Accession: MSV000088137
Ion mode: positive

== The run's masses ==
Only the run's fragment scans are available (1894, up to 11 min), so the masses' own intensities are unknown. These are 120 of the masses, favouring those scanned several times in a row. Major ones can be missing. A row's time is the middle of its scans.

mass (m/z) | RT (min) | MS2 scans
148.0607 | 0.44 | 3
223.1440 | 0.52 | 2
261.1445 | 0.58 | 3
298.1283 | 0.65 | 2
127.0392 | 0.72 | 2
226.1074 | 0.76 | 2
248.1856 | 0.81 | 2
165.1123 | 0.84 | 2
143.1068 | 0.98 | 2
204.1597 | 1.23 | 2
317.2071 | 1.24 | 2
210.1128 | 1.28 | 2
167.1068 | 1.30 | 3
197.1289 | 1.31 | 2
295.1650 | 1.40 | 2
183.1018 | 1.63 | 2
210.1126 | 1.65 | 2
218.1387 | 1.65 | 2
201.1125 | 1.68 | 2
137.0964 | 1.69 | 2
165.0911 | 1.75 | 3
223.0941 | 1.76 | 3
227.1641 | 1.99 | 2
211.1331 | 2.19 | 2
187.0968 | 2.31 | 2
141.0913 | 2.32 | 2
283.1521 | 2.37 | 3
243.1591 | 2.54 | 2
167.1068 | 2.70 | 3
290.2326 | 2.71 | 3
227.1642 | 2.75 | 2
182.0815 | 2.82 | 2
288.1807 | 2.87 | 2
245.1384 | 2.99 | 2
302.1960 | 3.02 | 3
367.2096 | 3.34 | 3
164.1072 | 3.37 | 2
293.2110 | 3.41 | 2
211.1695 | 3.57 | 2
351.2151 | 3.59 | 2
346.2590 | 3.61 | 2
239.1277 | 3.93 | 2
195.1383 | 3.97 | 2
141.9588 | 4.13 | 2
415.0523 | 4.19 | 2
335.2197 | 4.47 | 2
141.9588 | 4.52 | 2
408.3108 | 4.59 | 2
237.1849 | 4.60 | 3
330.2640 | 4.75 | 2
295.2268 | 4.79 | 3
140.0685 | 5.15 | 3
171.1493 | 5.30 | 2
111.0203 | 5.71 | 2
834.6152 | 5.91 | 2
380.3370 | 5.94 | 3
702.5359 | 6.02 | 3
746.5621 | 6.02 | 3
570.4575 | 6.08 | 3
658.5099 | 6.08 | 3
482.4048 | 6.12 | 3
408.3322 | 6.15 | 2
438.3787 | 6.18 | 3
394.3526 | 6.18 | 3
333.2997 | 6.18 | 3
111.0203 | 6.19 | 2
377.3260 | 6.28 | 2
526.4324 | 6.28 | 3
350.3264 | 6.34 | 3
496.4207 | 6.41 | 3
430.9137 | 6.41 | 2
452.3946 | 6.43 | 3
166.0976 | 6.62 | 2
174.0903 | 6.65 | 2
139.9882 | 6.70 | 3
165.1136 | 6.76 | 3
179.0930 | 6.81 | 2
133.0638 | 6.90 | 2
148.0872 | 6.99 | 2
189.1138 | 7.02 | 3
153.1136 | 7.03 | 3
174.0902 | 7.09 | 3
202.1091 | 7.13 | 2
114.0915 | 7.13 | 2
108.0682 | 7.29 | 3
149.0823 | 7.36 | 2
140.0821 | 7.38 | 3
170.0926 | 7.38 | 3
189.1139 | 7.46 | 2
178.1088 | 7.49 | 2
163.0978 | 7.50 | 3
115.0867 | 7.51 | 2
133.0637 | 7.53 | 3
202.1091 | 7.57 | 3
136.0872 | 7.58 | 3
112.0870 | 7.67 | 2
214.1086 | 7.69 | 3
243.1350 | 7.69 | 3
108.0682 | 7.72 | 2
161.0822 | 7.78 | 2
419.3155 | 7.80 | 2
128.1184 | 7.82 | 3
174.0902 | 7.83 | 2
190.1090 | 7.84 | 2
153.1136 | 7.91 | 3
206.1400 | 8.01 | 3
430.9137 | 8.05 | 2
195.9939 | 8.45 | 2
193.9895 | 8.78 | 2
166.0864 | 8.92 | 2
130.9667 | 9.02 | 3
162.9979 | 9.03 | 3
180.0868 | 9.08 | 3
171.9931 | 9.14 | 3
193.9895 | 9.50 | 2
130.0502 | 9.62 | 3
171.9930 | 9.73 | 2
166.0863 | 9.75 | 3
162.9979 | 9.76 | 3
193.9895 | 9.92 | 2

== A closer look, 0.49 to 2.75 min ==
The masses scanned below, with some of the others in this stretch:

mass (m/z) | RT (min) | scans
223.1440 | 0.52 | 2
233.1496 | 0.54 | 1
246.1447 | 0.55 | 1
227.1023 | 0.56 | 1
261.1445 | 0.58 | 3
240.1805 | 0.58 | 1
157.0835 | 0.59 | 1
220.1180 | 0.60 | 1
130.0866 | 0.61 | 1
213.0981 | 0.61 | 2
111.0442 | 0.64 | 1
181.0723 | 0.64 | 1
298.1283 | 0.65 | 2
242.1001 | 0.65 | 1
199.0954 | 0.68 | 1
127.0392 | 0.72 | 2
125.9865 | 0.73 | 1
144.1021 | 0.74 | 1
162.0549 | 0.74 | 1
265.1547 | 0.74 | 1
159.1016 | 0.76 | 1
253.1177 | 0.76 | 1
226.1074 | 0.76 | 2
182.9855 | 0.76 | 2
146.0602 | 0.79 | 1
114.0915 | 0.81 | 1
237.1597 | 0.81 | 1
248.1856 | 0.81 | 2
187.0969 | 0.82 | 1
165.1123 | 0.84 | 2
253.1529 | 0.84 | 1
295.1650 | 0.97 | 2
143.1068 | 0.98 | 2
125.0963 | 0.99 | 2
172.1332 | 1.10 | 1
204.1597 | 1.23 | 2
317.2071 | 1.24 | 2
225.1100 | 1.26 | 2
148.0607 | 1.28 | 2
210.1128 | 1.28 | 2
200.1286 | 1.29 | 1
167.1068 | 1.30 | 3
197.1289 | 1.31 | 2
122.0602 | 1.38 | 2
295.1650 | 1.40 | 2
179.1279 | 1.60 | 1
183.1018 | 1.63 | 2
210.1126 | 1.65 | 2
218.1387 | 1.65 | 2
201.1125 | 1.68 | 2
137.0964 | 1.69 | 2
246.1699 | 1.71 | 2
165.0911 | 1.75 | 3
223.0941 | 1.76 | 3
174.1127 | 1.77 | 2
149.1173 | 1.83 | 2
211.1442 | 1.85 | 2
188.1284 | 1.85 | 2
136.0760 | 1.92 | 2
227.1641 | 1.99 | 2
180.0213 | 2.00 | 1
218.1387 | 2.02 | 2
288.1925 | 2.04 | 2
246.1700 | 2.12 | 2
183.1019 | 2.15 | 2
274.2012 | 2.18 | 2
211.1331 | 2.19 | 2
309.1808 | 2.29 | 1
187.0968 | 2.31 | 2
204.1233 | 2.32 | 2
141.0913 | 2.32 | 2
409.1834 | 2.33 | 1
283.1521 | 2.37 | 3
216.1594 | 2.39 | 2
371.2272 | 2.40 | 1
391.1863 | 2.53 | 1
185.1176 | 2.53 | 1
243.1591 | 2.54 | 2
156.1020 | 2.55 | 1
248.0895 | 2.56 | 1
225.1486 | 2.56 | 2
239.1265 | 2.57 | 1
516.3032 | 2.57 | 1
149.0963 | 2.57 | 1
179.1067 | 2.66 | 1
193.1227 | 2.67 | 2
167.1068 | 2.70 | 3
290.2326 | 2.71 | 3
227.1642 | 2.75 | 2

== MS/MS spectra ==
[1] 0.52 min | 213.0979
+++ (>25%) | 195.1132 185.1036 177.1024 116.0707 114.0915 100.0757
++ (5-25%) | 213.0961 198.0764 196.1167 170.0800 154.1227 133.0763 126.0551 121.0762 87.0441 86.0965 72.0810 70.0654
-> Best ion formula, uncertain: C8H13N4O3+.
Possible structures for C8H12N4O3 [M+H]+ (probability): CN(C=O)c1c(N)n(C)c(=O)n(C)c1=O 0.39 | something else 0.61
Peak assignments: 70.0654 = C4H8N+ | 72.0810 = C4H10N+ | 86.0965 = C5H12N+ | 87.0441 = C4H7O2+ | 100.0757 = C5H10NO+ | 114.0915 = C6H12NO+ (C2HN3O2 lost) | 116.0707 = C5H10NO2+ (C3H3N3O lost) | 121.0762 = C7H9N2+ (CH4N2O3 lost) | 126.0551 = C6H8NO2+ (C2H5N3O lost) | 170.0800 = C6H10N4O2+• | 185.1036 = C7H13N4O2+ (CO lost) | 213.0961 = precursor

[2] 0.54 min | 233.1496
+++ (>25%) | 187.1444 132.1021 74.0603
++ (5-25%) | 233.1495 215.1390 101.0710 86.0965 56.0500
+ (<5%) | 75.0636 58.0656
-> C10H21N2O4+; most likely C10H20N2O4 as [M+H]+. No structure assigned.
Peak assignments: 56.0500 = C3H6N+ | 58.0656 = C3H8N+ | 74.0603 = C3H8NO+ | 86.0965 = C5H12N+ | 101.0710 = C4H9N2O+ | 132.1021 = C6H14NO2+ | 187.1444 = C9H19N2O2+ (CH2O2 lost) | 215.1390 = C10H19N2O3+ (H2O lost) | 233.1495 = precursor

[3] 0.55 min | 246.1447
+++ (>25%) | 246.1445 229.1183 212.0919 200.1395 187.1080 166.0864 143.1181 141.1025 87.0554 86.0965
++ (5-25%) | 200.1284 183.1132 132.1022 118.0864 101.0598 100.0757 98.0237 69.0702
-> C10H20N3O4+; most likely C10H19N3O4 as [M+H]+. No structure assigned. Class: Carboxylic acids and derivatives.
Possible structures for C10H19N3O4 [M+H]+ (probability): Asparaginyl-Isoleucine, CCC(C)C(NC(=O)C(N)CC(N)=O)C(=O)O 0.18 | Asn-Leu, CC(C)CC(NC(=O)C(N)CC(N)=O)C(=O)O 0.04 | something else 0.78
Peak assignments: 69.0702 = C5H9+ | 86.0965 = C5H12N+ | 87.0554 = C3H7N2O+ | 98.0237 = C4H4NO2+ | 100.0757 = C5H10NO+ | 101.0598 = C5H9O2+ | 118.0864 = C5H12NO2+ | 132.1022 = C6H14NO2+ | 141.1025 = C7H13N2O+ | 143.1181 = C7H15N2O+ | 166.0864 = C9H12NO2+ | 183.1132 = C9H15N2O2+ (CH5NO2 lost) | 187.1080 = C8H15N2O3+ (C2H5NO lost) | 200.1395 = C9H18N3O2+ (CH2O2 lost) | 229.1183 = C10H17N2O4+ (NH3 lost) | 246.1445 = precursor

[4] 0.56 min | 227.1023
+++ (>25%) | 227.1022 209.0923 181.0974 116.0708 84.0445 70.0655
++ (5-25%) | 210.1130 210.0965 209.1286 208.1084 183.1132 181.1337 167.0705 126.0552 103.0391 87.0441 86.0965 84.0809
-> Likely Cyclo(Pro-Glu), O=C(O)CCC1NC(=O)C2CCCN2C1=O or a close isomer (C10H14N2O4, [M+H]+).
Peak assignments: 70.0655 = C4H8N+ | 84.0445 = C4H6NO+ | 84.0809 = C5H10N+ | 86.0965 = C5H12N+ | 87.0441 = C4H7O2+ | 103.0391 = C4H7O3+ | 116.0708 = C5H10NO2+ | 126.0552 = C6H8NO2+ | 167.0705 = C9H11O3+ (CH4N2O lost) | 181.0974 = C9H13N2O2+ (CH2O2 lost) | 183.1132 = C9H15N2O2+ (CO2 lost) | 209.0923 = C10H13N2O3+ (H2O lost) | 227.1022 = precursor

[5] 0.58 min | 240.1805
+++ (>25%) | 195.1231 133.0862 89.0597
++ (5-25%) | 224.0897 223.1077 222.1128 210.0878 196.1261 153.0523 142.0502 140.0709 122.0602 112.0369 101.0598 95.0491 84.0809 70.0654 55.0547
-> Tentatively 3,6,9,12-Tetraoxatetradecan-1-ol, CCOCCOCCOCCOCCO (C10H22O5, [M+NH4]+). Class: Organooxygen compounds. A better scan would help confirm this.
Possible structures for C10H22O5 [M+NH4]+ (probability): 3,6,9,12-Tetraoxatetradecan-1-ol, CCOCCOCCOCCOCCO 0.55 | something else 0.45
Peak assignments: 55.0547 = C4H7+ | 89.0597 = C4H9O2+ | 95.0491 = C6H7O+ | 101.0598 = C5H9O2+ | 195.1231 = C8H19O5+ (C2H7N lost)

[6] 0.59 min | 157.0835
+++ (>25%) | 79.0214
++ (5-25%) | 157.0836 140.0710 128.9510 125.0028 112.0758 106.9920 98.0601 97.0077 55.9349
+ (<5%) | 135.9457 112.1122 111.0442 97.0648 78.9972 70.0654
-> Best ion formula, uncertain: C6H14NaO3+. A better scan would help confirm this. Much of the strong signal is not assigned to this ion.

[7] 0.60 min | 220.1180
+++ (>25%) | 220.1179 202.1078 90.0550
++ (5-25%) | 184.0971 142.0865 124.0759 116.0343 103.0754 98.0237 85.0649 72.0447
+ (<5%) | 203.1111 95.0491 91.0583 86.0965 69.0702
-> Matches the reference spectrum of pantothenic acid. Formula C9H17NO5, ion [M+H]+, structure CC(C)(CO)C(O)C(=O)NCCC(=O)O. Compound class: Organic oxygen compounds / Organooxygen compounds.
Peak assignments: 69.0702 = C5H9+ | 72.0447 = C3H6NO+ | 85.0649 = C5H9O+ | 86.0965 = C5H12N+ | 90.0550 = C3H8NO2+ | 95.0491 = C6H7O+ | 98.0237 = C4H4NO2+ | 103.0754 = C5H11O2+ from *C(O)C(C)(C)CO | 116.0343 = C4H6NO3+ from *C(=O)NCCC(=O)O | 124.0759 = C7H10NO+ | 142.0865 = C7H12NO2+ (C2H6O3 lost) | 184.0971 = C9H14NO3+ (2 H2O lost) | 202.1078 = C9H16NO4+ (H2O lost) | 220.1179 = precursor

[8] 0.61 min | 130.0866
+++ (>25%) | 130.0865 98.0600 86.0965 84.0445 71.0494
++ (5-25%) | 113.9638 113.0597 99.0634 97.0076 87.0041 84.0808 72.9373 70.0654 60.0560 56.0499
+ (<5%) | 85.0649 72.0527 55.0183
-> C6H12NO2+; most likely C6H11NO2 as [M+H]+. No structure assigned.
Peak assignments: 55.0183 = C3H3O+ (C3H9NO lost) | 56.0499 = C3H6N+ (C3H6O2 lost) | 70.0654 = C4H8N+ (C2H4O2 lost) | 71.0494 = C4H7O+ (C2H5NO lost) | 84.0445 = C4H6NO+ (C2H6O lost) | 84.0808 = C5H10N+ (CH2O2 lost) | 85.0649 = C5H9O+ (CH3NO lost) | 86.0965 = C5H12N+ (CO2 lost) | 98.0600 = C5H8NO+ (CH4O lost) | 113.0597 = C6H9O2+ (NH3 lost) | 130.0865 = precursor

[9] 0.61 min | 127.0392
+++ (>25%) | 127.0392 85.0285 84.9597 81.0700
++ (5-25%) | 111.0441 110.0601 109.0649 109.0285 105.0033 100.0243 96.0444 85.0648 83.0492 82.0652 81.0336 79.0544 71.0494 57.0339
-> Best ion formula, uncertain: C6H7O3+.

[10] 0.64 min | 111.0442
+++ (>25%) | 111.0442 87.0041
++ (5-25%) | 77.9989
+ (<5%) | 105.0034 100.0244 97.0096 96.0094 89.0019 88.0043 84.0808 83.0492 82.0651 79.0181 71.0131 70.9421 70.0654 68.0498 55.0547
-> Composition C6H7O2+; not identified further. May be an in-source fragment.

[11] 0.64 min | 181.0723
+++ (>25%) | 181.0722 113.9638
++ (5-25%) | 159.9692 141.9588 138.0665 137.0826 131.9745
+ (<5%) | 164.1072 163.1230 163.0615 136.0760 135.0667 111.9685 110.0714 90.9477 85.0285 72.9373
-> Composition C7H9N4O2+; not identified further.

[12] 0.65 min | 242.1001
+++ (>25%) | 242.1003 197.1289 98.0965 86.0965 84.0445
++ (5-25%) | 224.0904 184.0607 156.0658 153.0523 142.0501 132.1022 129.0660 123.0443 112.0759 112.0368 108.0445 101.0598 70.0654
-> Elutes with scan 7, and together they fit one molecule, C9H17NO5, as [M+H]+ there and [M+Na]+ here. So this ion is probably C9H17NNaO5+.
Possible structures for C9H17NO5 [M+Na]+ (probability): pantothenic acid, CC(C)(CO)C(O)C(=O)NCCC(=O)O 0.28 | something else 0.72
Peak assignments: 70.0654 = C4H8N+ | 84.0445 = C4H6NO+ | 86.0965 = C5H12N+ | 98.0965 = C6H12N+ | 101.0598 = C5H9O2+ | 108.0445 = C6H6NO+ | 112.0368 = C3H7NNaO2+ | 112.0759 = C6H10NO+ | 123.0443 = C7H7O2+ | 132.1022 = C6H14NO2+ | 142.0501 = C6H8NO3+ | 153.0523 = C6H10NaO3+ (C3H7NO2 lost) | 156.0658 = C7H10NO3+ | 224.0904 = C9H15NNaO4+ (H2O lost) | 242.1003 = precursor

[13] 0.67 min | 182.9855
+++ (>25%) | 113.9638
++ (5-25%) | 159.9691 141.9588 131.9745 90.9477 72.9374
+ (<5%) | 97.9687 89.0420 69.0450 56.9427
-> Reads as inorganic or metal-containing ion.

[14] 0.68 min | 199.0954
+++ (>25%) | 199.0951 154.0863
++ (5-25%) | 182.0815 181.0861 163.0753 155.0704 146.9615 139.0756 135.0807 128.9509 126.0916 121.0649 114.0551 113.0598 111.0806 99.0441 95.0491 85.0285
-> Neutral losses: H2O to 181.0861. Low-mass fragments fit 155.0704 C8H11O3+, 154.0863 C8H12NO2+, 139.0756 C8H11O2+, 135.0807 C9H11O+, 126.0916 C7H12NO+, 121.0649 C8H9O+, 113.0598 C6H9O2+, 111.0806 C7H11O+, 99.0441 C5H7O2+, 95.0491 C6H7O+, 85.0285 C4H5O2+. Formula: undetermined. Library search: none.

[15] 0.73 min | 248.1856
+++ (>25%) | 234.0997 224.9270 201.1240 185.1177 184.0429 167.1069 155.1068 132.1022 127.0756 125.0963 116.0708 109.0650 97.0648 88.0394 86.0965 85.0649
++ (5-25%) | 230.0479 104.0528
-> Best ion formula, uncertain: C12H26NO4+.
Peak assignments: 85.0649 = C5H9O+ | 97.0648 = C6H9O+ | 109.0650 = C7H9O+ | 125.0963 = C8H13O+ | 127.0756 = C7H11O2+ | 155.1068 = C9H15O2+ | 167.1069 = C10H15O2+ | 185.1177 = C10H17O3+

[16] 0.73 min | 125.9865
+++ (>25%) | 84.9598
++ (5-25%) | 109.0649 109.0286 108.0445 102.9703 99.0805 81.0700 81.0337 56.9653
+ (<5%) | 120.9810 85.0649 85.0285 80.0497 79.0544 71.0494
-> Reads as calcium adduct ion (CaC3H4NO2+).

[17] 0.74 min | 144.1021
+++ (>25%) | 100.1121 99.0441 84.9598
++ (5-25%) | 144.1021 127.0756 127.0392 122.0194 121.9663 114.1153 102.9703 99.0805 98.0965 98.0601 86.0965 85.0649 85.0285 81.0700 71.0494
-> Best ion formula, uncertain: C7H14NO2+.
Peak assignments: 71.0494 = C4H7O+ (C3H7NO lost) | 81.0700 = C6H9+ (CH5NO2 lost) | 85.0285 = C4H5O2+ (C3H9N lost) | 85.0649 = C5H9O+ (C2H5NO lost) | 86.0965 = C5H12N+ (C2H2O2 lost) | 98.0601 = C5H8NO+ (C2H6O lost) | 98.0965 = C6H12N+ (CH2O2 lost) | 99.0441 = C5H7O2+ (C2H7N lost) | 99.0805 = C6H11O+ (CH3NO lost) | 100.1121 = C6H14N+ (CO2 lost) | 127.0756 = C7H11O2+ (NH3 lost) | 144.1021 = precursor

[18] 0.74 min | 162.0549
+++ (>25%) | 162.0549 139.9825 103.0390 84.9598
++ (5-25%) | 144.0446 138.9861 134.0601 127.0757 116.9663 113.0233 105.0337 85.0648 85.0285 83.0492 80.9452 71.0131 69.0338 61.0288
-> Best ion formula, uncertain: C9H8NO2+. Much of the strong signal is not assigned to this ion.

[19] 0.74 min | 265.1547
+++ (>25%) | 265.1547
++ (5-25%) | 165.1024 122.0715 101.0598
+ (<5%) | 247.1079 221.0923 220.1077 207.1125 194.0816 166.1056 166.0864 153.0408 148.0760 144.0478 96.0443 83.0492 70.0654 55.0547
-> Composition C14H21N2O3+; not identified further. A better scan would help confirm this.
Peak assignments: 55.0547 = C4H7+ | 70.0654 = C4H8N+ | 83.0492 = C5H7O+ | 96.0443 = C5H6NO+ | 101.0598 = C5H9O2+ | 148.0760 = C9H10NO+ | 165.1024 = C9H13N2O+ | 166.0864 = C9H12NO2+ (C5H9NO lost) | 194.0816 = C10H12NO3+ (C4H9N lost) | 207.1125 = C11H15N2O2+ (C3H6O lost) | 221.0923 = C11H13N2O3+ (C3H8 lost) | 265.1547 = precursor

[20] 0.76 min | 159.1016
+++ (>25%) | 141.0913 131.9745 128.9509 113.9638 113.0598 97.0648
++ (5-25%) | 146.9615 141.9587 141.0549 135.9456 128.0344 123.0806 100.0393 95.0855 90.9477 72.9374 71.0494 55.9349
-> C8H15O3+; most likely C8H14O3 as [M+H]+. No structure assigned. Much of the strong signal is not assigned to this ion.

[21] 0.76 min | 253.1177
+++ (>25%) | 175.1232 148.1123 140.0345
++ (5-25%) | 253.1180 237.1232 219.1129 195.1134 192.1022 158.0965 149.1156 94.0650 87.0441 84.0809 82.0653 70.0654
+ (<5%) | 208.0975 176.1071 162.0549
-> Best ion formula, uncertain: C12H17N2O4+.
Peak assignments: 70.0654 = C4H8N+ | 82.0653 = C5H8N+ | 84.0809 = C5H10N+ | 87.0441 = C4H7O2+ | 94.0650 = C6H8N+ | 140.0345 = C6H6NO3+ | 148.1123 = C10H14N+ | 158.0965 = C11H12N+ (CH5NO4 lost) | 162.0549 = C9H8NO2+ (C3H9NO2 lost) | 175.1232 = C11H15N2+ (CH2O4 lost) | 176.1071 = C11H14NO+ (CH3NO3 lost) | 192.1022 = C11H14NO2+ (CH3NO2 lost) | 195.1134 = C10H15N2O2+ (C2H2O2 lost) | 208.0975 = C11H14NO3+ (CH3NO lost) | 253.1180 = precursor

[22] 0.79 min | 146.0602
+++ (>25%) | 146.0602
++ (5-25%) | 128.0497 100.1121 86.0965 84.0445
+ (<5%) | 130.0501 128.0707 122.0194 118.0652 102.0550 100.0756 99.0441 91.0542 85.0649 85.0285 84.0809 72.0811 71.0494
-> Composition C9H8NO+; not identified further. A better scan would help confirm this.

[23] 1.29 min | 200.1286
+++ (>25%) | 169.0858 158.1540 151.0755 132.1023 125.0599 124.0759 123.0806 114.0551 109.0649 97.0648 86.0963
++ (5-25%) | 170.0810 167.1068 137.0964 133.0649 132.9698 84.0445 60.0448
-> Best ion formula, uncertain: C10H18NO3+.
Peak assignments: 60.0448 = C2H6NO+ | 84.0445 = C4H6NO+ | 86.0963 = C5H12N+ | 97.0648 = C6H9O+ | 109.0649 = C7H9O+ (C3H9NO2 lost) | 114.0551 = C5H8NO2+ (C5H10O lost) | 123.0806 = C8H11O+ (C2H7NO2 lost) | 124.0759 = C7H10NO+ (C3H8O2 lost) | 125.0599 = C7H9O2+ (C3H9NO lost) | 132.1023 = C6H14NO2+ (C4H4O lost) | 133.0649 = C9H9O+ | 137.0964 = C9H13O+ (CH5NO2 lost) | 151.0755 = C9H11O2+ | 169.0858 = C9H13O3+ (CH5N lost) | 170.0810 = C8H12NO3+ (C2H6 lost)

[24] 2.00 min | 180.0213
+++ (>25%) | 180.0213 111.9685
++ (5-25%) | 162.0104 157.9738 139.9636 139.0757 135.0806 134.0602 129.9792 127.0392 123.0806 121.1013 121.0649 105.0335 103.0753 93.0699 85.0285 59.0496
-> Neutral losses: H2O to 162.0104. Formula: undetermined. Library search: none.

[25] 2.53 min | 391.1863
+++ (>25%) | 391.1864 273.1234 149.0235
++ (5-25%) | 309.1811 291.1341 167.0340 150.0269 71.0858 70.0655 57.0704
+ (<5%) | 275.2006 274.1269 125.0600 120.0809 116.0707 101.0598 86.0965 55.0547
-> Best ion formula, uncertain: C20H27N2O6+. The call may need more than this one scan.
Peak assignments: 55.0547 = C4H7+ | 57.0704 = C4H9+ | 70.0655 = C4H8N+ | 71.0858 = C5H11+ | 101.0598 = C5H9O2+ | 116.0707 = C5H10NO2+ | 120.0809 = C8H10N+ | 149.0235 = C8H5O3+ | 167.0340 = C8H7O4+ | 273.1234 = C15H17N2O3+ | 275.2006 = C18H27O2+ | 291.1341 = C15H19N2O4+ | 309.1811 = C16H25N2O4+ (C4H2O2 lost) | 391.1864 = precursor

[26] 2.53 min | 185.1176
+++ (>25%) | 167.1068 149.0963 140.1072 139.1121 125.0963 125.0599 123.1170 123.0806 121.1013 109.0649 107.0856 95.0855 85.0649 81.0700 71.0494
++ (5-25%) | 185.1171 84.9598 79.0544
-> C10H17O3+; most likely C10H16O3 as [M+H]+. No structure assigned.
Possible structures for C10H16O3 [M+H]+ (probability): 3-isopropenyl-6-oxoheptanoic acid, C=C(C)C(CCC(C)=O)CC(=O)O 0.14 | something else 0.86
Peak assignments: 71.0494 = C4H7O+ | 79.0544 = C6H7+ | 81.0700 = C6H9+ | 85.0649 = C5H9O+ | 95.0855 = C7H11+ (C3H6O3 lost) | 107.0856 = C8H11+ (C2H6O3 lost) | 109.0649 = C7H9O+ (C3H8O2 lost) | 121.1013 = C9H13+ (CH2O2 + H2O lost) | 123.0806 = C8H11O+ (C2H6O2 lost) | 123.1170 = C9H15+ (CH2O3 lost) | 125.0599 = C7H9O2+ (C3H8O lost) | 125.0963 = C8H13O+ (C2H4O2 lost) | 139.1121 = C9H15O+ (CH2O2 lost) | 149.0963 = C10H13O+ (2 H2O lost) | 167.1068 = C10H15O2+ (H2O lost) | 185.1171 = precursor

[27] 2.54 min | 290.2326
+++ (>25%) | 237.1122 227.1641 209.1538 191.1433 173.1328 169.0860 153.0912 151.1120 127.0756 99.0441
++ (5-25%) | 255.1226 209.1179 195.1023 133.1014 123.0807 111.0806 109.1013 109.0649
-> Best ion formula, uncertain: C15H32NO4+.
Peak assignments: 99.0441 = C5H7O2+ | 109.0649 = C7H9O+ | 109.1013 = C8H13+ | 111.0806 = C7H11O+ | 123.0807 = C8H11O+ | 127.0756 = C7H11O2+ | 133.1014 = C10H13+ | 151.1120 = C10H15O+ | 153.0912 = C9H13O2+ | 173.1328 = C13H17+ | 191.1433 = C13H19O+ | 209.1538 = C13H21O2+ | 227.1641 = C13H23O3+

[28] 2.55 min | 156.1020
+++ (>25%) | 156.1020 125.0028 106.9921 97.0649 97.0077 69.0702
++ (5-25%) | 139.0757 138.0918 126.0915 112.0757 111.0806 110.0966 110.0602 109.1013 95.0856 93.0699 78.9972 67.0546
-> C8H14NO2+; most likely C8H13NO2 as [M+H]+. No structure assigned.

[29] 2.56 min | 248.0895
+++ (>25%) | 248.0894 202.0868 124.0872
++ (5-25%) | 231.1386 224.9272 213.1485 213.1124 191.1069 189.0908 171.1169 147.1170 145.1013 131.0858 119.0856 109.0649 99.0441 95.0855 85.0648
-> Composition C11H15NNaO4+; not identified further. This ion alone may not settle the call.

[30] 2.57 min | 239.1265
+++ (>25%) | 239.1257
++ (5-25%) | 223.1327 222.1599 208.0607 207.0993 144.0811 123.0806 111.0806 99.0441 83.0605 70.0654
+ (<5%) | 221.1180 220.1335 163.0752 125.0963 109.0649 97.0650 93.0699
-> Neutral losses: CH4O to 207.0993, C6H10O4 to 93.0699. Low-mass fragments fit 144.0811 C10H10N+, 125.0963 C8H13O+, 123.0806 C8H11O+, 111.0806 C7H11O+, 109.0649 C7H9O+, 99.0441 C5H7O2+, 97.0650 C6H9O+, 93.0699 C7H9+, 83.0605 C4H7N2+, 70.0654 C4H8N+. Formula: undetermined. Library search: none.

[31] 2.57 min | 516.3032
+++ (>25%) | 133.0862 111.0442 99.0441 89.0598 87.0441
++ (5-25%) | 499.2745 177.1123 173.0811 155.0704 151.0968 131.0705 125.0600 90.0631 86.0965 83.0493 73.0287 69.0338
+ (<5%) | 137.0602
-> Best ion formula, uncertain: C22H46NO12+.
Possible structures for C22H42O12 [M+NH4]+ (probability): OCCOCCOCCOCCOC1COC2C(OCCOCCOCCOCCO)COC12 0.28 | O=C(CCCCC(=O)OCCOCCOCCOCCO)OCCOCCOCCOCCO 0.06 | OCCOCCOCCOCCOCCOC1COC2C(OCCOCCOCCO)COC12 (in silico) 0.03 | something else 0.63
Peak assignments: 69.0338 = C4H5O+ | 73.0287 = C3H5O2+ | 83.0493 = C5H7O+ | 87.0441 = C4H7O2+ | 89.0598 = C4H9O2+ | 99.0441 = C5H7O2+ | 111.0442 = C6H7O2+ | 125.0600 = C7H9O2+ | 131.0705 = C6H11O3+ | 133.0862 = C6H13O3+ | 137.0602 = C8H9O2+ | 151.0968 = C6H15O4+ | 155.0704 = C8H11O3+ | 173.0811 = C8H13O4+ | 177.1123 = C8H17O4+ | 499.2745 = C22H43O12+ (NH3 lost)

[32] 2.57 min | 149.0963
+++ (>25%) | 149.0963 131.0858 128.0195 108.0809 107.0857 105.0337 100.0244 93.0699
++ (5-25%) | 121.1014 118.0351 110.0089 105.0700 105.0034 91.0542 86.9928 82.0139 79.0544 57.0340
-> Elutes with scan 26, and together they fit one molecule, C10H16O3, as [M+H]+ there and [M+H-2H2O]+ here. The ion is then C10H13O+.

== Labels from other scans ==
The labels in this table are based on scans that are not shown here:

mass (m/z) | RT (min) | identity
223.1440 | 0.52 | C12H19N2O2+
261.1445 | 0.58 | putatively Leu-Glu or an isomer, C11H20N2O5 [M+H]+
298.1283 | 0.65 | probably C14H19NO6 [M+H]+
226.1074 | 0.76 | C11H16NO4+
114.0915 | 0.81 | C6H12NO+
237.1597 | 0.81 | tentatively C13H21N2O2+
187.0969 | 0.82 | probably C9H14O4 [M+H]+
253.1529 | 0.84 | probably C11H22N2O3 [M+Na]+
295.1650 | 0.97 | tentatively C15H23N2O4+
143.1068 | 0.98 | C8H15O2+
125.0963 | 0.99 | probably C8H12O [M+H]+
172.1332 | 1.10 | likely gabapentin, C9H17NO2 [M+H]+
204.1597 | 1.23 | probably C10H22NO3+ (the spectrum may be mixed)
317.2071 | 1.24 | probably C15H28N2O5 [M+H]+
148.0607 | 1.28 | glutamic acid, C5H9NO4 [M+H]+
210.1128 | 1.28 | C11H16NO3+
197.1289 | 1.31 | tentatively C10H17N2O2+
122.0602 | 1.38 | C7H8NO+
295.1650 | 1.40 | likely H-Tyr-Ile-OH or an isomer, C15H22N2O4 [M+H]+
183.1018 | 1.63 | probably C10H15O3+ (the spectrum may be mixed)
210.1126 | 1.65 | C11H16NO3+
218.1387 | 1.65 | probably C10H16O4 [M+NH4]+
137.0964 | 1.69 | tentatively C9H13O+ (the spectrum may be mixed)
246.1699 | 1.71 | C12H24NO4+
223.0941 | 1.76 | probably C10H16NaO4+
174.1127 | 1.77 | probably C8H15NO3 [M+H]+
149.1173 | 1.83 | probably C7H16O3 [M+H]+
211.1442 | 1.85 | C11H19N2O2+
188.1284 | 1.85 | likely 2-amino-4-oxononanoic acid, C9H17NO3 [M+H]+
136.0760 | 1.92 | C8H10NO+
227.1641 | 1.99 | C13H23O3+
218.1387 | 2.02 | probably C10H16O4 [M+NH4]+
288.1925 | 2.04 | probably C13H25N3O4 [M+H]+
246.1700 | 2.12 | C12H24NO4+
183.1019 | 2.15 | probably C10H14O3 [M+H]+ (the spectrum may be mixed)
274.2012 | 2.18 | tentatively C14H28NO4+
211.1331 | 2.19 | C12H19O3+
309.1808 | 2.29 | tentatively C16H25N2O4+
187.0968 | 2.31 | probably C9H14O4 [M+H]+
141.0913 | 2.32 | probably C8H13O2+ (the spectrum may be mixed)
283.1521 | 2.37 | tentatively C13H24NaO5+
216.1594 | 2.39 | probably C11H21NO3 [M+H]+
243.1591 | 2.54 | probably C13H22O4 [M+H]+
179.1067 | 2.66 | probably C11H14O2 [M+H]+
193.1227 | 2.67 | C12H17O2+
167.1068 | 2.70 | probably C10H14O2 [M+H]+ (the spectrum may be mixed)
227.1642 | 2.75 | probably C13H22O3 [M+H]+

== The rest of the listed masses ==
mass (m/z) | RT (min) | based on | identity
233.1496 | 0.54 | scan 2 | probably C10H20N2O4 [M+H]+
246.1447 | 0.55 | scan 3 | probably C10H19N3O4 [M+H]+
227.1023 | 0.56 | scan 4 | likely Cyclo(Pro-Glu) or an isomer, C10H14N2O4 [M+H]+
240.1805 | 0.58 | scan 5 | tentatively 3,6,9,12-Tetraoxatetradecan-1-ol, C10H22O5 [M+NH4]+, usually a lab contaminant
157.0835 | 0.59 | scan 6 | tentatively C6H14NaO3+ (the spectrum may be mixed)
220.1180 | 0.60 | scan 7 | putatively pantothenic acid, C9H17NO5 [M+H]+
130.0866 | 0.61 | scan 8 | probably C6H11NO2 [M+H]+
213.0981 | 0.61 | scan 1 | tentatively C8H13N4O3+
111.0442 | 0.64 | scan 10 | probably C6H7O2+
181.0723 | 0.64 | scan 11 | probably C7H9N4O2+
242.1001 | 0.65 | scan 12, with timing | probably [M+Na]+ of the molecule that gives 220.1180 (putatively pantothenic acid)
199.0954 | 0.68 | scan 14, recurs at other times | unknown (perhaps background, or a peak's tail)
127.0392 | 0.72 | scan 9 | tentatively C6H7O3+
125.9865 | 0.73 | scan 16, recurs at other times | probably a calcium adduct ion (perhaps background, or a peak's tail)
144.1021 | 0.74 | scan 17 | tentatively C7H14NO2+
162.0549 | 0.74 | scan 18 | tentatively C9H8NO2+ (the spectrum may be mixed)
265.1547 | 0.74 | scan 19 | probably C14H21N2O3+
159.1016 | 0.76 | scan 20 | probably C8H14O3 [M+H]+ (the spectrum may be mixed)
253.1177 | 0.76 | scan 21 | tentatively C12H17N2O4+
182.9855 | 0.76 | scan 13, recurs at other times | probably an inorganic or metal-containing ion (perhaps background, or a peak's tail)
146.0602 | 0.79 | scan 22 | probably C9H8NO+
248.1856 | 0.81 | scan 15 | tentatively C12H26NO4+
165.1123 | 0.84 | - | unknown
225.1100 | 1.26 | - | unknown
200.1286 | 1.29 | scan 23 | tentatively C10H18NO3+
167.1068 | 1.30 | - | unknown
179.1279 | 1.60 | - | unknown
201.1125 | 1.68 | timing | probably [M+H]+ of the molecule that gives 218.1387 (C10H16O4)
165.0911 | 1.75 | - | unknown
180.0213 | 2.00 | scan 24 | unknown
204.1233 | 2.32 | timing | probably [M+NH4]+ of the molecule that gives 187.0968 (C9H14O4)
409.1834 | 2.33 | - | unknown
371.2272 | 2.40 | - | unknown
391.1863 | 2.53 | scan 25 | tentatively C20H27N2O6+
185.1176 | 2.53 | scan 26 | probably C10H16O3 [M+H]+
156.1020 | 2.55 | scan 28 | probably C8H13NO2 [M+H]+
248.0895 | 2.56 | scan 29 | probably C11H15NNaO4+
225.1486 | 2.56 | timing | probably [M+H-H2O]+ of the molecule that gives 243.1591 (C13H22O4)
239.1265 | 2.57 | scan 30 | unknown
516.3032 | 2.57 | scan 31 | tentatively C22H46NO12+
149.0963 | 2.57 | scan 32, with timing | probably [M+H-2H2O]+ of the molecule that gives 185.1176 (C10H16O3)
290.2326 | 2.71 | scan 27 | tentatively C15H32NO4+

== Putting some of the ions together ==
- At 0.60 min, 2 masses probably come from one molecule, putatively pantothenic acid (C9H17NO5): 220.1180 [M+H]+ and 242.1001 [M+Na]+.
- At 1.65 min, 2 masses probably come from one molecule, C10H16O4: 218.1387 [M+NH4]+ and 201.1125 [M+H]+.
- At 2.31 min, 2 masses probably come from one molecule, C9H14O4: 187.0968 [M+H]+ and 204.1233 [M+NH4]+.
- At 2.53 min, 2 masses probably come from one molecule, C10H16O3: 185.1176 [M+H]+ and 149.0963 [M+H-2H2O]+.
- At 2.54 min, 2 masses probably come from one molecule, C13H22O4: 243.1591 [M+H]+ and 225.1486 [M+H-H2O]+.